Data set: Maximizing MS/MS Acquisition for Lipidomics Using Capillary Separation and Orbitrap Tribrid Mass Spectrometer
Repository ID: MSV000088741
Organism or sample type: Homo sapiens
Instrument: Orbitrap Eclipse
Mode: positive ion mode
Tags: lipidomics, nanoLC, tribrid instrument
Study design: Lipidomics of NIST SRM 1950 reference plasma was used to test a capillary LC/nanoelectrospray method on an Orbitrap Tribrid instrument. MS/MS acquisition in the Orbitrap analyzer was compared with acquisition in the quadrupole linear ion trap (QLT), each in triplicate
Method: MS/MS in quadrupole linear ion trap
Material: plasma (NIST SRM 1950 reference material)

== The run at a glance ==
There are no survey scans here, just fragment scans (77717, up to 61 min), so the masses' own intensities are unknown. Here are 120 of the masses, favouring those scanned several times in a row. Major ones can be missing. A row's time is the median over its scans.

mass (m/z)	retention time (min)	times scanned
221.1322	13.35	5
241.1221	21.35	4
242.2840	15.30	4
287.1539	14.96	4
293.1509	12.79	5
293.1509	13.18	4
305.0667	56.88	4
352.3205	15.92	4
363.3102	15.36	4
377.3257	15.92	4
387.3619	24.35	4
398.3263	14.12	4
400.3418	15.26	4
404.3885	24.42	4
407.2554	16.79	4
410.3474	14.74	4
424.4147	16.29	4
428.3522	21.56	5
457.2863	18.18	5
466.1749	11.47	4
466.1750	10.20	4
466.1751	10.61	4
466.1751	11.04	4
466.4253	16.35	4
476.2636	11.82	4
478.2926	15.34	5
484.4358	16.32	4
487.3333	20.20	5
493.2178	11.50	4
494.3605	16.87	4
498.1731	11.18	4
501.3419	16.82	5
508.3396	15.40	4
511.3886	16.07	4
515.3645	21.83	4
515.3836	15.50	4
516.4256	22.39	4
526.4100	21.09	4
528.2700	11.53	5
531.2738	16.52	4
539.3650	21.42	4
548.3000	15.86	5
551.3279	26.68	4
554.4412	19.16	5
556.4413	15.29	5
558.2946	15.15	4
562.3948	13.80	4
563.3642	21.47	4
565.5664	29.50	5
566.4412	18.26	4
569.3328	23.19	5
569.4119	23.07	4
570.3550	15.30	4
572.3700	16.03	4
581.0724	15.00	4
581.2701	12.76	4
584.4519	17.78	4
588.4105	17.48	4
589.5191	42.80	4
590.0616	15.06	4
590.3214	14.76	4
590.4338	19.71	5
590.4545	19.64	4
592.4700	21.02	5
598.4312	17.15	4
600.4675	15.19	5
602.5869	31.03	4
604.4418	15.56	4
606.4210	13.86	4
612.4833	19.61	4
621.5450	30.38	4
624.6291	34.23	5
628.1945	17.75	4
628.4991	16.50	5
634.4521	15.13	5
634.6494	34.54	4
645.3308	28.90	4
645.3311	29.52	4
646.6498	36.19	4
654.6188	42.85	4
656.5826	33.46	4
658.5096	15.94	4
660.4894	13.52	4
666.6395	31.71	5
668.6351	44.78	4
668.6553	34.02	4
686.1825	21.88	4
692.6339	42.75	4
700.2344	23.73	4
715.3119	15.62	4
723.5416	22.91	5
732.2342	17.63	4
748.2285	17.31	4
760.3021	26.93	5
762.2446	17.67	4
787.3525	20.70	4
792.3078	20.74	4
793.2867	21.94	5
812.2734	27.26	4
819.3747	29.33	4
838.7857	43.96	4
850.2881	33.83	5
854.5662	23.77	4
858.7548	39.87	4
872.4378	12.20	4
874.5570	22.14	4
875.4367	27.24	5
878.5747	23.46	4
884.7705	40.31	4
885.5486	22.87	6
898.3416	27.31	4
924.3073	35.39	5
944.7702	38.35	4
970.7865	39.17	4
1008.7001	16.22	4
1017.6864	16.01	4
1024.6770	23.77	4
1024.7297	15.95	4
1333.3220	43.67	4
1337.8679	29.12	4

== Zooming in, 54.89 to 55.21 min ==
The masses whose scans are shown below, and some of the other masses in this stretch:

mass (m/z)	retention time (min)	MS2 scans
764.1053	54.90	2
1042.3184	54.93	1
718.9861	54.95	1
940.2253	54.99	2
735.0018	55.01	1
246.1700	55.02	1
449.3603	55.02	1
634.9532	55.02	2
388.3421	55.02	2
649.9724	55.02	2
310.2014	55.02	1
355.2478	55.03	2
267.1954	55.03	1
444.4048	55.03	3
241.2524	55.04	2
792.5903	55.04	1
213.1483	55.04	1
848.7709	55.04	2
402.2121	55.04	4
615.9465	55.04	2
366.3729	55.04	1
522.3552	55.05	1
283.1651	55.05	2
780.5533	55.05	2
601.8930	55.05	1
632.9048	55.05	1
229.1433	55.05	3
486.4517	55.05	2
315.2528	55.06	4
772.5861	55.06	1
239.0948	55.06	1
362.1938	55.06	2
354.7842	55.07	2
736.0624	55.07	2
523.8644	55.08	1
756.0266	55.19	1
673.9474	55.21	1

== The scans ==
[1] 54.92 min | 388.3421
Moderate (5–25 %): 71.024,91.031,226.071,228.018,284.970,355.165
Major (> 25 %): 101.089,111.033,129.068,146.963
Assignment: Best ion formula, uncertain: C22H46NO4+. This scan alone may not settle the call. Much of the strong signal is not assigned to this ion.

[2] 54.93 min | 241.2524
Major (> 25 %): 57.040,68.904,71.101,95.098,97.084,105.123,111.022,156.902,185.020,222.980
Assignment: Best ion formula, uncertain: C16H33O+. Much of the strong signal is not assigned to this ion.

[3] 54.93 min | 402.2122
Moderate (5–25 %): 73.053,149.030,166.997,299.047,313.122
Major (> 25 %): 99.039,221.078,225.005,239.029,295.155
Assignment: Reads as siloxane background ion. This scan alone may not settle the call.

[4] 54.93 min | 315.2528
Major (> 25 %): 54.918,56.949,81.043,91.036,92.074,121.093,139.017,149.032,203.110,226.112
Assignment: Best ion formula, uncertain: C18H35O4+. Much of the strong signal is not assigned to this ion.

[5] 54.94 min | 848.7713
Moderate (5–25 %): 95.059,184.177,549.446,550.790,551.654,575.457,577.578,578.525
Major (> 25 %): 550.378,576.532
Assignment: Best ion formula, uncertain: C53H102NO6+.

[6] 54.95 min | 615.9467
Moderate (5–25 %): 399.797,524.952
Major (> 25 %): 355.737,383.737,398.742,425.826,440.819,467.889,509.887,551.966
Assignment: Reads as inorganic or metal-containing ion.

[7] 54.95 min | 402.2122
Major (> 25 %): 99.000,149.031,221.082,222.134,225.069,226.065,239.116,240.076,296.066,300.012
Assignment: Reads as siloxane background ion. This scan alone may not settle the call.

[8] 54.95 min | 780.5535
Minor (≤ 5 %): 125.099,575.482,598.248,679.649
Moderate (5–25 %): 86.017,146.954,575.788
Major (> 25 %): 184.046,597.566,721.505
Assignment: Best ion formula, uncertain: C44H79NO8P+.

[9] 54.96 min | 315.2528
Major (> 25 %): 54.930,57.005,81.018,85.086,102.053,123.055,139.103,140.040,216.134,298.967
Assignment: Best ion formula, uncertain: C18H35O4+. Much of the strong signal is not assigned to this ion.

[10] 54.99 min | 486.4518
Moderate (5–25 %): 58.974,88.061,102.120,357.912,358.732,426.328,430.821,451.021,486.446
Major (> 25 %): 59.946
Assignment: Best ion formula, uncertain: C29H60NO4+. This scan alone may not settle the call. Much of the strong signal is not assigned to this ion.

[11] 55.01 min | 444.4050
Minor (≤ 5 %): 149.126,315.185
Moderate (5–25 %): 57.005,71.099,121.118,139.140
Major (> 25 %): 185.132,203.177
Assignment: Best ion formula, uncertain: C26H54NO4+. This scan alone may not settle the call. Much of the strong signal is not assigned to this ion.

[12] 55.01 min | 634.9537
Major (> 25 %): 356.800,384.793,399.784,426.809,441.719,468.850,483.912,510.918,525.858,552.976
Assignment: Reads as inorganic or metal-containing ion.

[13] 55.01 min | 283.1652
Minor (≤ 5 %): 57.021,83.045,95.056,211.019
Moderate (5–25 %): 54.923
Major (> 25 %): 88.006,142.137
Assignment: Best ion formula, uncertain: C14H23N2O4+. This scan alone may not settle the call. Much of the strong signal is not assigned to this ion.

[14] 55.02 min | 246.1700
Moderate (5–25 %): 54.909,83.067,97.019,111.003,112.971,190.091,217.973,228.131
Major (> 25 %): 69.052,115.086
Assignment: Best ion formula, uncertain: C12H24NO4+. Much of the strong signal is not assigned to this ion.

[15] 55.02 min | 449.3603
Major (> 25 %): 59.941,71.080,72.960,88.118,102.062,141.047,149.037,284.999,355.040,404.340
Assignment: Best ion formula, uncertain: C26H50NaO4+. This ion alone may not settle the call. Much of the strong signal is not assigned to this ion.

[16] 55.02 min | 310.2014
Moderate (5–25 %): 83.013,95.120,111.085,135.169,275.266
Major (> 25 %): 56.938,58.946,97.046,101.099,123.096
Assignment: Best ion formula, uncertain: C17H28NO4+. Much of the strong signal is not assigned to this ion.

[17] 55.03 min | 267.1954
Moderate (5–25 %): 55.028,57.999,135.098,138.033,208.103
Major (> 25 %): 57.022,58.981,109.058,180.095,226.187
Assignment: Best ion formula, uncertain: C16H27O3+. May be an in-source fragment. Much of the strong signal is not assigned to this ion.

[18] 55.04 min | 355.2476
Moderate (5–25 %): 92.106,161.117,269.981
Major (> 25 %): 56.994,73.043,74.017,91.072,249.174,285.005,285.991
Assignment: Reads as siloxane background ion. This scan alone may not settle the call.

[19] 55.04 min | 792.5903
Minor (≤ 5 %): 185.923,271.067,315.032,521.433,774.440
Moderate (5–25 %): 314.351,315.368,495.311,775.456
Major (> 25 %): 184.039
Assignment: Best ion formula, uncertain: C46H83NO7P+. Class: Glycerophospholipids.
Peak formulas, by exact mass:
- 184.039: C11H6NO2+

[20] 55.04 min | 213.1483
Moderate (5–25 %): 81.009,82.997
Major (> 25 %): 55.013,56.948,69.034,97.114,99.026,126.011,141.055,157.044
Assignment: Best ion formula, uncertain: C12H21O3+. Much of the strong signal is not assigned to this ion.

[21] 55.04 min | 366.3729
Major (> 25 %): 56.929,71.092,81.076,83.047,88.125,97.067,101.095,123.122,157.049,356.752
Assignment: Formula: undetermined. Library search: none.

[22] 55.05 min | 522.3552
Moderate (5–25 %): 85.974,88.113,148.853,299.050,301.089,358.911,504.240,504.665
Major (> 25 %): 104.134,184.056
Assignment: Best ion formula, uncertain: C26H53NO7P+. This scan alone may not settle the call.

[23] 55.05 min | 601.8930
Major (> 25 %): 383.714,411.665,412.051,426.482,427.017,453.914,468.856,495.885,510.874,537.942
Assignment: Reads as inorganic or metal-containing ion.

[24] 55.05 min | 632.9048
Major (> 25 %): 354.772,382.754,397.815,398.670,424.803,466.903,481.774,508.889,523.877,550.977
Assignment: Reads as inorganic or metal-containing ion.

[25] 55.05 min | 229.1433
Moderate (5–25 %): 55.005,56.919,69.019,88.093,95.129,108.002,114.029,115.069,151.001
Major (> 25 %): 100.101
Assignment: Best ion formula, uncertain: C12H21O4+. This ion alone may not settle the call. Much of the strong signal is not assigned to this ion.

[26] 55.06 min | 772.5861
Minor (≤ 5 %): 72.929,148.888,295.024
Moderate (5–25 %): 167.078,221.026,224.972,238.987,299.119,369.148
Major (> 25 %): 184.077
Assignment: Best ion formula, uncertain: C43H83NO8P+.

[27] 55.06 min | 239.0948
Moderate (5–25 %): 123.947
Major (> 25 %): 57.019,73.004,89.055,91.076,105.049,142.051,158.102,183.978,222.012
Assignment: Formula: undetermined. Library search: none.

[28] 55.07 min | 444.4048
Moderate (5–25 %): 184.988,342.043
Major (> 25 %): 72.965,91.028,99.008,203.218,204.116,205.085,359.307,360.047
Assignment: Best ion formula, uncertain: C26H54NO4+. Much of the strong signal is not assigned to this ion.

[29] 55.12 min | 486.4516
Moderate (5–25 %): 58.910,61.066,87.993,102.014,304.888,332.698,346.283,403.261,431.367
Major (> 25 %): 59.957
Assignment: Best ion formula, uncertain: C29H60NO4+. This scan alone may not settle the call. Much of the strong signal is not assigned to this ion.

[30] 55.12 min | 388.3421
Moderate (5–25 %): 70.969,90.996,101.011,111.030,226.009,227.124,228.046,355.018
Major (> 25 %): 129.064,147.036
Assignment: Best ion formula, uncertain: C22H46NO4+. Much of the strong signal is not assigned to this ion.

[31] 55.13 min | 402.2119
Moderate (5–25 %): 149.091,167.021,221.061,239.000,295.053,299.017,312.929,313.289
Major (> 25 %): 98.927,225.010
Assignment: Reads as siloxane background ion. This scan alone may not settle the call.

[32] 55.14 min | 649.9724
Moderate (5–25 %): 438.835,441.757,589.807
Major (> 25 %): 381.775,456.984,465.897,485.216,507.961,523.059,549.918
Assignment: Reads as inorganic or metal-containing ion.

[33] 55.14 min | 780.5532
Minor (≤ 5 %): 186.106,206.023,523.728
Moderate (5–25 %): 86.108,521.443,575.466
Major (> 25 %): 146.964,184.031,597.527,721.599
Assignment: Best ion formula, uncertain: C42H80NNaO8P+. This ion alone may not settle the call.

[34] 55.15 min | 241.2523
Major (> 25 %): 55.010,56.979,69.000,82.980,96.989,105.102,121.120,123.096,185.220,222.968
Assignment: Formula: undetermined. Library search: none.

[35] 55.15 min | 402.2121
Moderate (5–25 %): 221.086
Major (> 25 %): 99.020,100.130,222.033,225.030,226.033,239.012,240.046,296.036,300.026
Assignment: Reads as siloxane background ion. This scan alone may not settle the call.

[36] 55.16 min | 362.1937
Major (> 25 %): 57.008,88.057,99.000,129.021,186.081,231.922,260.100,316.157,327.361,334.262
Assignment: Best ion formula, uncertain: C18H29NNaO5+. This ion alone may not settle the call.

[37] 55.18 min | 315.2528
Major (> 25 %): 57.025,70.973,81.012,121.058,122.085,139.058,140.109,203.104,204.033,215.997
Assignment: Best ion formula, uncertain: C18H35O4+. Much of the strong signal is not assigned to this ion.

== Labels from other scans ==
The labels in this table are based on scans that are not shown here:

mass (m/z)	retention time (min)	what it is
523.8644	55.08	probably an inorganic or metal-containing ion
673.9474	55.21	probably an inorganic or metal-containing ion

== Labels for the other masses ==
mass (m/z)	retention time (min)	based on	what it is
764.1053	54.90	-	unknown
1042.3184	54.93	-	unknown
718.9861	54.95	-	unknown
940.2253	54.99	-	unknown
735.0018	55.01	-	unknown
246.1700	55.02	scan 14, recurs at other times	tentatively C12H24NO4+ (the spectrum may be mixed) (perhaps background, or a peak's tail)
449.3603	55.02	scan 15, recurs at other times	tentatively C26H50NaO4+ (the spectrum may be mixed) (perhaps background, or a peak's tail)
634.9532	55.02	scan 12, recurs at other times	probably an inorganic or metal-containing ion (perhaps background, or a peak's tail)
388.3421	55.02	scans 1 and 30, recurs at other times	tentatively C22H46NO4+ (the spectrum may be mixed) (perhaps background, or a peak's tail)
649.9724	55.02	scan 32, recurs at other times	probably an inorganic or metal-containing ion (perhaps background, or a peak's tail)
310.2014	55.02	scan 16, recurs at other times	tentatively C17H28NO4+ (the spectrum may be mixed) (perhaps background, or a peak's tail)
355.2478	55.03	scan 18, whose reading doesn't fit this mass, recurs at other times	unknown (perhaps background, or a peak's tail)
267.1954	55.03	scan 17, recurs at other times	tentatively C16H27O3+ (the spectrum may be mixed) (perhaps background, or a peak's tail)
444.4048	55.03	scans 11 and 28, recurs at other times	tentatively C26H54NO4+ (the spectrum may be mixed) (perhaps background, or a peak's tail)
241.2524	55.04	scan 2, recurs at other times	tentatively C16H33O+ (the spectrum may be mixed) (perhaps background, or a peak's tail)
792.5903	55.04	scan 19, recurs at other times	tentatively C46H83NO7P+ (perhaps background, or a peak's tail)
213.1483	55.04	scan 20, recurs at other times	tentatively C12H21O3+ (the spectrum may be mixed) (perhaps background, or a peak's tail)
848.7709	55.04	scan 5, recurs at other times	tentatively C53H102NO6+ (perhaps background, or a peak's tail)
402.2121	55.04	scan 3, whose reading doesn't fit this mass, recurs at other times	unknown (perhaps background, or a peak's tail)
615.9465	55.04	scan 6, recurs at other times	probably an inorganic or metal-containing ion (perhaps background, or a peak's tail)
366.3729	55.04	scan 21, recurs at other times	unknown (perhaps background, or a peak's tail)
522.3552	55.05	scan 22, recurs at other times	tentatively C26H53NO7P+ (perhaps background, or a peak's tail)
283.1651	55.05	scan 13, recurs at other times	tentatively C14H23N2O4+ (the spectrum may be mixed) (perhaps background, or a peak's tail)
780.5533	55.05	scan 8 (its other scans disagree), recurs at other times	tentatively C44H79NO8P+ (perhaps background, or a peak's tail)
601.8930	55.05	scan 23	probably an inorganic or metal-containing ion
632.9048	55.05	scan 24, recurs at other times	probably an inorganic or metal-containing ion (perhaps background, or a peak's tail)
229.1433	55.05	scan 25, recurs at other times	tentatively C12H21O4+ (the spectrum may be mixed) (perhaps background, or a peak's tail)
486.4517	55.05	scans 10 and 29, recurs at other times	tentatively C29H60NO4+ (the spectrum may be mixed) (perhaps background, or a peak's tail)
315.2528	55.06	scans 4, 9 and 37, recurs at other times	tentatively C18H35O4+ (the spectrum may be mixed) (perhaps background, or a peak's tail)
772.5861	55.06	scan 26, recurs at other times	tentatively C43H83NO8P+ (perhaps background, or a peak's tail)
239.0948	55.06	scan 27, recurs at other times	unknown (perhaps background, or a peak's tail)
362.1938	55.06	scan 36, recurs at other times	tentatively C18H29NNaO5+ (perhaps background, or a peak's tail)
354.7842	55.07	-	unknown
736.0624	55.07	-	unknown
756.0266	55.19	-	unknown